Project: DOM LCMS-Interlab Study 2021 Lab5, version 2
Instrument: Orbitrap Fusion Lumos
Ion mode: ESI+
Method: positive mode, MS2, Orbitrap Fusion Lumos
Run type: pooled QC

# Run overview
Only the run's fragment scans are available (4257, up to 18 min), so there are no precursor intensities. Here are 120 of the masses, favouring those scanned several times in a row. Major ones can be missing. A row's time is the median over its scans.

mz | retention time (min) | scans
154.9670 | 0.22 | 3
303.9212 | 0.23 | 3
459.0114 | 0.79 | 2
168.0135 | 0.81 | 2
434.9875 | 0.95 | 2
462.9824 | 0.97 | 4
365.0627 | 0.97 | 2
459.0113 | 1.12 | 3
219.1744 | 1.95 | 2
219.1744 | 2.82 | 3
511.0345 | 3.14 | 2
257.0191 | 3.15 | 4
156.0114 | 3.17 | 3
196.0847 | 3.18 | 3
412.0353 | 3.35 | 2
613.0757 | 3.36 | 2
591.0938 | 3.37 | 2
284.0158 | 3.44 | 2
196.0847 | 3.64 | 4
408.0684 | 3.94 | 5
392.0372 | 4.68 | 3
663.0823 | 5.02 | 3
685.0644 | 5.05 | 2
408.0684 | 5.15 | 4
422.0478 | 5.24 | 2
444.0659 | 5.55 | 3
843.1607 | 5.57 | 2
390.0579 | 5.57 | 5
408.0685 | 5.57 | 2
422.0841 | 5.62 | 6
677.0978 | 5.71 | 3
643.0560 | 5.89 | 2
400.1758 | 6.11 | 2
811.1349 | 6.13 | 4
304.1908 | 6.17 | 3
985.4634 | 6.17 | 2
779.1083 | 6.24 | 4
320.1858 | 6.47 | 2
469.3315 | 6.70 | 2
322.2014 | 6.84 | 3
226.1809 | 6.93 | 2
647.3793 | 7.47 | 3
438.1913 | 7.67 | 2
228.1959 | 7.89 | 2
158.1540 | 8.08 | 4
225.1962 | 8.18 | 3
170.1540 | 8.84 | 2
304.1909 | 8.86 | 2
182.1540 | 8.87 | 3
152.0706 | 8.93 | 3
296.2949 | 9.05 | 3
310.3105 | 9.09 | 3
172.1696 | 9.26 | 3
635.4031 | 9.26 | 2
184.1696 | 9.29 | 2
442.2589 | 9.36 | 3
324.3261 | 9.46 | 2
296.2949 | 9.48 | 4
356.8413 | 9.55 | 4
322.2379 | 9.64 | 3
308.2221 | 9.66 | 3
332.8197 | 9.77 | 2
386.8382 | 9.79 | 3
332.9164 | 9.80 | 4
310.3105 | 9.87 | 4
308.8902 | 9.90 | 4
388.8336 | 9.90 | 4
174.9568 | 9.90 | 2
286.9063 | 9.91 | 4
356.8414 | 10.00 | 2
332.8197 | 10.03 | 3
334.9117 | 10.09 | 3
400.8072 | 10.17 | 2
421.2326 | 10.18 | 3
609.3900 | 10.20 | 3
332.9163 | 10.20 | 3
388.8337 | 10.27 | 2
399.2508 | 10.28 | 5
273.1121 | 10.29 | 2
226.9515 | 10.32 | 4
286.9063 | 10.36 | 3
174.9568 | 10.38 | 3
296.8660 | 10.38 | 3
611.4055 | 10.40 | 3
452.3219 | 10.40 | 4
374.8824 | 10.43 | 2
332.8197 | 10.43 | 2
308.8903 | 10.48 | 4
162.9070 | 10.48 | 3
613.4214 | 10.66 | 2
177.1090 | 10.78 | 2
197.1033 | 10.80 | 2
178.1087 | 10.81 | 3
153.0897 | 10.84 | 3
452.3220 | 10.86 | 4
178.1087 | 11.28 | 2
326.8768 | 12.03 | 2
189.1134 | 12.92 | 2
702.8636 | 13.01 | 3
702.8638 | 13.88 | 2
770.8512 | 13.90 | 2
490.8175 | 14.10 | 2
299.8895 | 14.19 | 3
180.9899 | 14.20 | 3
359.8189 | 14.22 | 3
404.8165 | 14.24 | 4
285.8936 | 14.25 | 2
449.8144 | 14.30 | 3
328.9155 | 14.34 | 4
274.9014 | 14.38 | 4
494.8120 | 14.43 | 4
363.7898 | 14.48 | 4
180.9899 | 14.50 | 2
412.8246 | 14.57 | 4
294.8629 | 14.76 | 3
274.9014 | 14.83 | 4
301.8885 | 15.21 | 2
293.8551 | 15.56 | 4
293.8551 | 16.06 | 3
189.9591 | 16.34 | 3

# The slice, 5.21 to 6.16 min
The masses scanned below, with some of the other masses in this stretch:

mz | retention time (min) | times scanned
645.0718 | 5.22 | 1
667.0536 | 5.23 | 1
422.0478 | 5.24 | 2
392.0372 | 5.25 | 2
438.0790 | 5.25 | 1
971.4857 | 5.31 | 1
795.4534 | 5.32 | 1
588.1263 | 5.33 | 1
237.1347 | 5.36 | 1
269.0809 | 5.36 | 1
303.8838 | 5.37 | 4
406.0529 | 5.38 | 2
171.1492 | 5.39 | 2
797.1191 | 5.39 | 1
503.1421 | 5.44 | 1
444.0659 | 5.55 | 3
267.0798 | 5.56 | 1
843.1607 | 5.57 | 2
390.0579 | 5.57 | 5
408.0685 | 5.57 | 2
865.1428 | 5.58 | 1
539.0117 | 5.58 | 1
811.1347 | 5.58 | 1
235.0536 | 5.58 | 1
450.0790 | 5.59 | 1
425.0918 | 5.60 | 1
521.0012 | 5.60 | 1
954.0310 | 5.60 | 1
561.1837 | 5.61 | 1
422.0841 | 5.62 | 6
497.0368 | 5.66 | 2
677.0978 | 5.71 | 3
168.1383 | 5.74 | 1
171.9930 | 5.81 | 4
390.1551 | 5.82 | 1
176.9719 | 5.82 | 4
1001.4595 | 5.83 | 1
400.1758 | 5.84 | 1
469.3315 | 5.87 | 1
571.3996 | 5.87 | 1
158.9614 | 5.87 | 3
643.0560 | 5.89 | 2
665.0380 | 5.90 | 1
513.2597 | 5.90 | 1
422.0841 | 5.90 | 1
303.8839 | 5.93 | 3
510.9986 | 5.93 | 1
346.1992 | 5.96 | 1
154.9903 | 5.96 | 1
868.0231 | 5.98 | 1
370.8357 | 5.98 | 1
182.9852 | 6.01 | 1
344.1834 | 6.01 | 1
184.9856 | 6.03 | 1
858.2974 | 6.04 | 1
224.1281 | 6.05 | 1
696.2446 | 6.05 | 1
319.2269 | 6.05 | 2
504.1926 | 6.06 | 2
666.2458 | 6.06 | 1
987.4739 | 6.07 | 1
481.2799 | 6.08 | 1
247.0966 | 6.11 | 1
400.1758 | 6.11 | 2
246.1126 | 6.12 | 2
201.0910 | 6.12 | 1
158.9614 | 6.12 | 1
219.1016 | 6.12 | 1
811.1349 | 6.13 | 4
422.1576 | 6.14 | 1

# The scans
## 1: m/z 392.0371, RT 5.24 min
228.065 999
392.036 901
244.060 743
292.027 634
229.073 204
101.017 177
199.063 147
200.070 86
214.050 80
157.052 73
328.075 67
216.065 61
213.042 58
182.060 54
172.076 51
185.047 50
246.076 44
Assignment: Likely formula C16H13N3O5S2 ([M+H]+, ion C16H14N3O5S2+). Estimated probability 0.95. Class: Benzene and substituted derivatives.
Annotated peaks:
- 101.017 C3H5N2S+
- 172.076 C11H10NO+
- 216.065 C12H10NO3+
- 228.065 C13H10NO3+
- 229.073 C13H11NO3+•
- 244.060 C13H10NO4+
- 246.076 C13H12NO4+
- 292.027 C13H10NO5S+
- 328.075 C16H14N3O3S+
- 392.036 C16H14N3O5S2+ precursor

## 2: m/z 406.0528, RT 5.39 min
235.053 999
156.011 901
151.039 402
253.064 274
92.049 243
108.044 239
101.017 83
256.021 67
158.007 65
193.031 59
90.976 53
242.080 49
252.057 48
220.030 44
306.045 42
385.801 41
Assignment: Likely formula C17H15N3O5S2 ([M+H]+, ion C17H16N3O5S2+). Estimated probability 1.00. Class: Benzene and substituted derivatives.
Annotated peaks:
- 92.049 C6H6N+
- 101.017 C3H5N2S+
- 108.044 C6H6NO+
- 151.039 C8H7O3+
- 156.011 C6H6NO2S+
- 158.007 C5H4NO5+
- 193.031 C10H9O2S+
- 235.053 C11H11N2O2S+
- 242.080 C14H12NO3+
- 253.064 C11H13N2O3S+
- 256.021 C9H10N3O2S2+

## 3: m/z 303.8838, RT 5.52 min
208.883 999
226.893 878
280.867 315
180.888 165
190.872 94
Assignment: Reads as inorganic or metal-containing ion. Estimated probability 0.80.

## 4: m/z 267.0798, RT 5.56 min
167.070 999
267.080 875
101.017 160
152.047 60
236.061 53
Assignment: Composition C12H15N2O3S+; not identified further. Estimated probability 1.00.
Annotated peaks:
- 101.017 C3H5N2S+
- 167.070 C9H11O3+
- 267.080 C12H15N2O3S+ precursor

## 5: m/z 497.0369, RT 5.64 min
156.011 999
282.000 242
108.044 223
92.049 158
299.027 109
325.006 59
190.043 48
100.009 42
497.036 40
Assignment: Likely formula C17H16N6O6S3 ([M+H]+, ion C17H17N6O6S3+). Estimated probability 0.99. Class: Benzene and substituted derivatives.
Annotated peaks:
- 92.049 C6H6N+
- 108.044 C6H6NO+
- 156.011 C6H6NO2S+
- 190.043 C9H8N3S+
- 299.027 C10H11N4O3S2+
- 497.036 C17H17N6O6S3+ precursor

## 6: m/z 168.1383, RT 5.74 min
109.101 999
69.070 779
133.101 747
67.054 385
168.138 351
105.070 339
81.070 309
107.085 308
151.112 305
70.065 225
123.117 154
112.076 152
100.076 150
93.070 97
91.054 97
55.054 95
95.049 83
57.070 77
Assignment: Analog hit: 3-hydroxy-4-decenoic acid | CCCCCC=CC(O)CC(=O)O | [M+H-H2O]+ | delta -0.9840 | +HN -O. Ion formula C10H18NO+. Likely change: O replaced by NH (such as acid to amide).
Annotated peaks:
- 55.054 C4H7+
- 57.070 C4H9+
- 67.054 C5H7+
- 69.070 C5H9+
- 70.065 C4H8N+
- 81.070 C6H9+
- 91.054 C7H7+
- 93.070 C7H9+
- 95.049 C6H7O+
- 100.076 C5H10NO+
- 105.070 C8H9+
- 107.085 C8H11+
- 109.101 C8H13+
- 112.076 C6H10NO+
- 123.117 C9H15+
- 133.101 C10H13+
- 151.112 C10H15O+
- 168.138 C10H18NO+ precursor

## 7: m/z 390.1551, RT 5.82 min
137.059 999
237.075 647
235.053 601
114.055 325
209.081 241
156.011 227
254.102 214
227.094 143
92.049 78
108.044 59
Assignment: Ion formula probably C20H24NO7+. Estimated probability 0.65.
Annotated peaks:
- 92.049 C6H6N+
- 108.044 C6H6NO+
- 114.055 C5H8NO2+
- 137.059 C8H9O2+
- 209.081 C11H13O4+
- 227.094 C14H13NO2+•
- 237.075 C12H13O5+
- 254.102 C12H16NO5+

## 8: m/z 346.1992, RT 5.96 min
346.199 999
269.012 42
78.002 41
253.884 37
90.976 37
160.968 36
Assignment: Ion formula probably C18H29NNaO4+. This ion alone may not settle the call.

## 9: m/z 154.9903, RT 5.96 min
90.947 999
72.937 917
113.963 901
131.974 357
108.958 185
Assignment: Reads as inorganic or metal-containing ion. Estimated probability 0.80.

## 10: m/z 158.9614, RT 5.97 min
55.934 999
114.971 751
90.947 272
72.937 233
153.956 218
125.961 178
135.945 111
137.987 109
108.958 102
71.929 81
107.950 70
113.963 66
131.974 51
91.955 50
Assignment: Reads as salt cluster ion. Estimated probability 0.80.

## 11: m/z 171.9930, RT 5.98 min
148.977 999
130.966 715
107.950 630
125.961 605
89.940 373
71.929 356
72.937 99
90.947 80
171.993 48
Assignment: Reads as inorganic or metal-containing ion. Estimated probability 0.80.

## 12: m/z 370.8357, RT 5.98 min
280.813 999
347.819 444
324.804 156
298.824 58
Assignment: Reads as inorganic or metal-containing ion. Estimated probability 0.80.

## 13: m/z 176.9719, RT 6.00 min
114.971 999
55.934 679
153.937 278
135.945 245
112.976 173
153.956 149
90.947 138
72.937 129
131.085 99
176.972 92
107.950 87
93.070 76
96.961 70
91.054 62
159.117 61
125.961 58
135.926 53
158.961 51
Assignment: Reads as inorganic or metal-containing ion. Estimated probability 0.80.

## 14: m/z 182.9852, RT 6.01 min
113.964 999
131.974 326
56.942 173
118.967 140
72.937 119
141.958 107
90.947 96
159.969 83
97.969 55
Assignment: Reads as inorganic or metal-containing ion. Estimated probability 0.80.

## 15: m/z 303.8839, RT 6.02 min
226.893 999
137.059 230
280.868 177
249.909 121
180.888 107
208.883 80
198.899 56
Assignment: Reads as inorganic or metal-containing ion. Estimated probability 0.80.

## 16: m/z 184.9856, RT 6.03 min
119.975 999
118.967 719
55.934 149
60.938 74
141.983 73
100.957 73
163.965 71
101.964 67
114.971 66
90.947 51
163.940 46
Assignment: Reads as inorganic or metal-containing ion. Estimated probability 0.80.

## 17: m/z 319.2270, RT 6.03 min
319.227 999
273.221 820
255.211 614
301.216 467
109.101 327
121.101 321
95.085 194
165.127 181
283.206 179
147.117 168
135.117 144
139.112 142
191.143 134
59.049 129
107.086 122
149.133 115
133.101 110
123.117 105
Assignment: Composition C20H31O3+; not identified further. Estimated probability 1.00. Class: Prenol lipids.
Annotated peaks:
- 59.049 C3H7O+
- 95.085 C7H11+
- 107.086 C8H11+
- 109.101 C8H13+
- 121.101 C9H13+
- 123.117 C9H15+
- 133.101 C10H13+
- 135.117 C10H15+
- 139.112 C9H15O+
- 147.117 C11H15+
- 149.133 C11H17+
- 165.127 C11H17O+
- 191.143 C13H19O+
- 255.211 C19H27+
- 273.221 C19H29O+
- 283.206 C20H27O+
- 301.216 C20H29O2+
- 319.227 C20H31O3+ precursor

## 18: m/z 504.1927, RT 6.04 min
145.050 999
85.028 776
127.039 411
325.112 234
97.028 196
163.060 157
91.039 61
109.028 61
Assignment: Likely formula C18H30O15 ([M+NH4]+, ion C18H34NO15+). Estimated probability 0.99. Class: Organooxygen compounds.
Annotated peaks:
- 85.028 C4H5O2+
- 91.039 C3H7O3+
- 97.028 C5H5O2+
- 109.028 C6H5O2+
- 127.039 C6H7O3+
- 145.050 C6H9O4+
- 163.060 C6H11O5+
- 325.112 C12H21O10+

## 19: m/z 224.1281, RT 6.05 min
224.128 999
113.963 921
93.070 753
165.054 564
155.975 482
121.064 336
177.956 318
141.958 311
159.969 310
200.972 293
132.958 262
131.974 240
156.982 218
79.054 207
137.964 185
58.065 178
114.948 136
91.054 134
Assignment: Ion formula probably C12H18NO3+. Much of the strong signal is not assigned to this ion.

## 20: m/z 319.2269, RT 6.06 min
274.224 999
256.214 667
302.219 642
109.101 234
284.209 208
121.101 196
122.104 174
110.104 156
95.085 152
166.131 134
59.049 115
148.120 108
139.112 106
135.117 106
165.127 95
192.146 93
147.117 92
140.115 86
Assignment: Likely formula C20H30O3 ([M+H]+, ion C20H31O3+). Much of the strong signal is not assigned to this ion.

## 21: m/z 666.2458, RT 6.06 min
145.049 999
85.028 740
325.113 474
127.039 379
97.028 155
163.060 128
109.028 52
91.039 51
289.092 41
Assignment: Likely formula C24H40O20 ([M+NH4]+, ion C24H44NO20+). Estimated probability 0.99. Class: Organooxygen compounds.
Annotated peaks:
- 85.028 C4H5O2+
- 91.039 C3H7O3+
- 97.028 C5H5O2+
- 109.028 C6H5O2+
- 127.039 C6H7O3+
- 145.049 C6H9O4+
- 163.060 C6H11O5+
- 289.092 C12H17O8+
- 325.113 C12H21O10+
Chance of each structure for C24H40O20 [M+NH4]+:
- 0.07 Cyclotetraglucose, OCC1OC2OCC3OC(OC4C(O)C(CO)OC(OCC5OC(OC(C1O)C2O)C(O)C(O)C5O)C4O)C(O)C(O)C3O
- 0.05 OC1C2COC3OC(COC4OC(COC5OC(COC(O2)C(O)C1O)C(O)C(O)C5O)C(O)C(O)C4O)C(O)C(O)C3O
- 0.88 something else

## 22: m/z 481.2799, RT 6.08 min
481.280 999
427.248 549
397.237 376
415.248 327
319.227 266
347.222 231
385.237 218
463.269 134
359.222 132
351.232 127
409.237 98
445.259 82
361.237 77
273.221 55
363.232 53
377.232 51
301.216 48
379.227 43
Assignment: Ion formula probably C26H41O8+. Estimated probability 0.81.
Annotated peaks:
- 273.221 C19H29O+
- 301.216 C20H29O2+
- 319.227 C20H31O3+
- 347.222 C21H31O4+
- 351.232 C24H31O2+
- 359.222 C22H31O4+
- 361.237 C22H33O4+
- 363.232 C25H31O2+
- 377.232 C22H33O5+
- 379.227 C25H31O3+
- 385.237 C24H33O4+
- 397.237 C25H33O4+
- 409.237 C26H33O4+
- 415.248 C25H35O5+
- 427.248 C26H35O5+
- 445.259 C26H37O6+
- 463.269 C26H39O7+
- 481.280 C26H41O8+ precursor

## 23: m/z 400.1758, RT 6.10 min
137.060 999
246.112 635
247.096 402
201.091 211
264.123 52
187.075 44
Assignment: Likely formula C22H25NO6 ([M+H]+, ion C22H26NO6+). Estimated probability 0.89.
Annotated peaks:
- 137.060 C8H9O2+
- 187.075 C12H11O2+
- 201.091 C13H13O2+
- 246.112 C14H16NO3+
- 247.096 C14H15O4+
- 264.123 C14H18NO4+

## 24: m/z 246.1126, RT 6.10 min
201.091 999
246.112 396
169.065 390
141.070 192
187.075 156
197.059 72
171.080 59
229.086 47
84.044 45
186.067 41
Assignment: Composition C14H16NO3+; not identified further. Estimated probability 1.00.
Annotated peaks:
- 84.044 C4H6NO+
- 141.070 C11H9+
- 169.065 C12H9O+
- 171.080 C12H11O+
- 187.075 C12H11O2+
- 197.059 C13H9O2+
- 201.091 C13H13O2+
- 229.086 C14H13O3+
- 246.112 C14H16NO3+ precursor

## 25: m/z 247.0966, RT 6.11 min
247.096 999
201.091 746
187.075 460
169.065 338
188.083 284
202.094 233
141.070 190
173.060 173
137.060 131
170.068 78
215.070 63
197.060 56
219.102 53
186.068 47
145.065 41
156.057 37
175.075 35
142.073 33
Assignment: Composition C14H15O4+; not identified further. Estimated probability 1.00.
Annotated peaks:
- 137.060 C8H9O2+
- 141.070 C11H9+
- 145.065 C10H9O+
- 169.065 C12H9O+
- 173.060 C11H9O2+
- 175.075 C11H11O2+
- 187.075 C12H11O2+
- 188.083 C12H12O2+•
- 197.060 C13H9O2+
- 201.091 C13H13O2+
- 215.070 C13H11O3+
- 219.102 C13H15O3+
- 247.096 C14H15O4+ precursor

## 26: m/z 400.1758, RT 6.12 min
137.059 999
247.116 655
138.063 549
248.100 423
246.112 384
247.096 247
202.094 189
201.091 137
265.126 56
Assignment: Ion formula probably C22H26NO6+.

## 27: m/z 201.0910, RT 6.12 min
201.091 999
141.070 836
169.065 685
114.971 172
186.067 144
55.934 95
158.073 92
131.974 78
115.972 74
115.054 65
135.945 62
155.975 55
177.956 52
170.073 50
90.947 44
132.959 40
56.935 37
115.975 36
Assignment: Likely formula C13H12O2 ([M+H]+, ion C13H13O2+). Estimated probability 0.97.
Annotated peaks:
- 115.054 C9H7+
- 141.070 C11H9+
- 158.073 C11H10O+•
- 169.065 C12H9O+
- 186.067 C12H10O2+•
- 201.091 C13H13O2+ precursor

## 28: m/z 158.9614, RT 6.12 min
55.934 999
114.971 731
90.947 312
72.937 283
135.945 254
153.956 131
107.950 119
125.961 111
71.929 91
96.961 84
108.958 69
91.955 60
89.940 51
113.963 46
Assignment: Reads as salt cluster ion. Estimated probability 0.80.

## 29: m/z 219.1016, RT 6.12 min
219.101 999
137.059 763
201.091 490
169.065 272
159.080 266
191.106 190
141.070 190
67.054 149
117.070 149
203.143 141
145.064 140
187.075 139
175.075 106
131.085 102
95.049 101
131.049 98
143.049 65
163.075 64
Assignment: Composition C13H15O3+; not identified further. Estimated probability 1.00. Class: Phenols.
Annotated peaks:
- 67.054 C5H7+
- 95.049 C6H7O+
- 117.070 C9H9+
- 131.049 C9H7O+
- 131.085 C10H11+
- 137.059 C8H9O2+
- 141.070 C11H9+
- 143.049 C10H7O+
- 145.064 C10H9O+
- 159.080 C11H11O+
- 163.075 C10H11O2+
- 169.065 C12H9O+
- 175.075 C11H11O2+
- 187.075 C12H11O2+
- 191.106 C12H15O2+
- 201.091 C13H13O2+
- 219.101 C13H15O3+ precursor

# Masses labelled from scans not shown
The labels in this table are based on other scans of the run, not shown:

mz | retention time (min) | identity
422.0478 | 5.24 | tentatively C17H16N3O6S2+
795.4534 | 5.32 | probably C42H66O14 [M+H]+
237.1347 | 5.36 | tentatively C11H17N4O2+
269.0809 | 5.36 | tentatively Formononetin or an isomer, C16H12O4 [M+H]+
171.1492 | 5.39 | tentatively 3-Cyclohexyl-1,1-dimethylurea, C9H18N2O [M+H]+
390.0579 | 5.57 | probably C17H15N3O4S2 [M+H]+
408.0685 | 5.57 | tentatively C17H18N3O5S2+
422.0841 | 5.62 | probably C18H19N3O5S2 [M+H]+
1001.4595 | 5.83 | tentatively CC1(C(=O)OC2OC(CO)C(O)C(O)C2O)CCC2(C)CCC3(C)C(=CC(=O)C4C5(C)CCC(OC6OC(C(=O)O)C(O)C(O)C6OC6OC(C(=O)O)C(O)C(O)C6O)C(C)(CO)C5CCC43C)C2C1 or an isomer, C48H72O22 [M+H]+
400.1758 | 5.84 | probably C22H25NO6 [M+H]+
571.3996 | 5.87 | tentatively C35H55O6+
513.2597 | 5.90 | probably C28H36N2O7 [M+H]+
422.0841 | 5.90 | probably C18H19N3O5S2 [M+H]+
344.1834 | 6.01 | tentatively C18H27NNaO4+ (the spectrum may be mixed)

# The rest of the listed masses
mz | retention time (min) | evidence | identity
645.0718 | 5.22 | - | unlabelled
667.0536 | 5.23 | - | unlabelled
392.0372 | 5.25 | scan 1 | probably C16H13N3O5S2 [M+H]+
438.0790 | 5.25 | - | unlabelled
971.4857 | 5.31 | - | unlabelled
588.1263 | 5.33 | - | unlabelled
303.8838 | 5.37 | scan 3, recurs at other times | probably an inorganic or metal-containing ion (perhaps background, or a peak's tail)
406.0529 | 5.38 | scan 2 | probably C17H15N3O5S2 [M+H]+
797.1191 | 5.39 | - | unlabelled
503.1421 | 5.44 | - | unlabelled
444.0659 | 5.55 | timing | probably [M+Na]+ of the molecule that gives 422.0841 (C18H19N3O5S2)
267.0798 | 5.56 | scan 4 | C12H15N2O3S+
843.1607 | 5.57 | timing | probably [2M+H]+ of the molecule that gives 422.0841 (C18H19N3O5S2)
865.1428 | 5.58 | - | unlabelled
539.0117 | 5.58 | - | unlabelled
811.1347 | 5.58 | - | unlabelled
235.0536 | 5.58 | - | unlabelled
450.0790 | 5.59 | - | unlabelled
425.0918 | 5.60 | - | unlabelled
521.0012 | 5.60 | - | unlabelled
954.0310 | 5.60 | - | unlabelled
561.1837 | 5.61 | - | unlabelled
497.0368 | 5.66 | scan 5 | probably C17H16N6O6S3 [M+H]+
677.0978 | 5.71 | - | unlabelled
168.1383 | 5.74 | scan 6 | C10H18NO+
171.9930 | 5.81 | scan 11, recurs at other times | probably an inorganic or metal-containing ion (perhaps background, or a peak's tail)
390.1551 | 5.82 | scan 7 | tentatively C20H24NO7+
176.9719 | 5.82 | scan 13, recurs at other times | probably an inorganic or metal-containing ion (perhaps background, or a peak's tail)
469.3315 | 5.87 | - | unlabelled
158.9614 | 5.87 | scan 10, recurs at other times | probably a salt cluster ion (perhaps background, or a peak's tail)
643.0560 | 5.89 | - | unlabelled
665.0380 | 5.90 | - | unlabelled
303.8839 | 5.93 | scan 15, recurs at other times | probably an inorganic or metal-containing ion (perhaps background, or a peak's tail)
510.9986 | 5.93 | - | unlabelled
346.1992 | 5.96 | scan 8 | tentatively C18H29NNaO4+
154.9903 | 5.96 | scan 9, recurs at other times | probably an inorganic or metal-containing ion (perhaps background, or a peak's tail)
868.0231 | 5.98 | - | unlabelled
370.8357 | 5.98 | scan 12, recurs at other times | probably an inorganic or metal-containing ion (perhaps background, or a peak's tail)
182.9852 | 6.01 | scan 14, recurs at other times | probably an inorganic or metal-containing ion (perhaps background, or a peak's tail)
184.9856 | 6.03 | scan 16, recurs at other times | probably an inorganic or metal-containing ion (perhaps background, or a peak's tail)
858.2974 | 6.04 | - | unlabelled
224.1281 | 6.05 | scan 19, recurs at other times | tentatively C12H18NO3+ (the spectrum may be mixed) (perhaps background, or a peak's tail)
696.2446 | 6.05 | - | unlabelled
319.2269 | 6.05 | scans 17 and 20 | probably C20H30O3 [M+H]+ (the spectrum may be mixed)
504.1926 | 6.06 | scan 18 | probably C18H30O15 [M+NH4]+
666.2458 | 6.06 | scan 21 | probably C24H40O20 [M+NH4]+
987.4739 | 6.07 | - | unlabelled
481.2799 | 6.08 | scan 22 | tentatively C26H41O8+
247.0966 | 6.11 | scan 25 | C14H15O4+
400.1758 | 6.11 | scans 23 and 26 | probably C22H25NO6 [M+H]+
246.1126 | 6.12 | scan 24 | C14H16NO3+
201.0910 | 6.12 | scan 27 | probably C13H12O2 [M+H]+
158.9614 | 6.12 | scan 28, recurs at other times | probably a salt cluster ion (perhaps background, or a peak's tail)
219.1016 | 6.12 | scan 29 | C13H15O3+
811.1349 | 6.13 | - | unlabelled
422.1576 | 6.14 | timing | probably [M+Na]+ of the molecule that gives 400.1758 (C22H25NO6)

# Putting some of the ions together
- At 5.62 min, 3 masses probably come from one molecule, C18H19N3O5S2: 422.0841 [M+H]+, 444.0659 [M+Na]+ and 843.1607 [2M+H]+.
- At 6.11 min, 2 masses probably come from one molecule, C22H25NO6: 400.1758 [M+H]+ and 422.1576 [M+Na]+.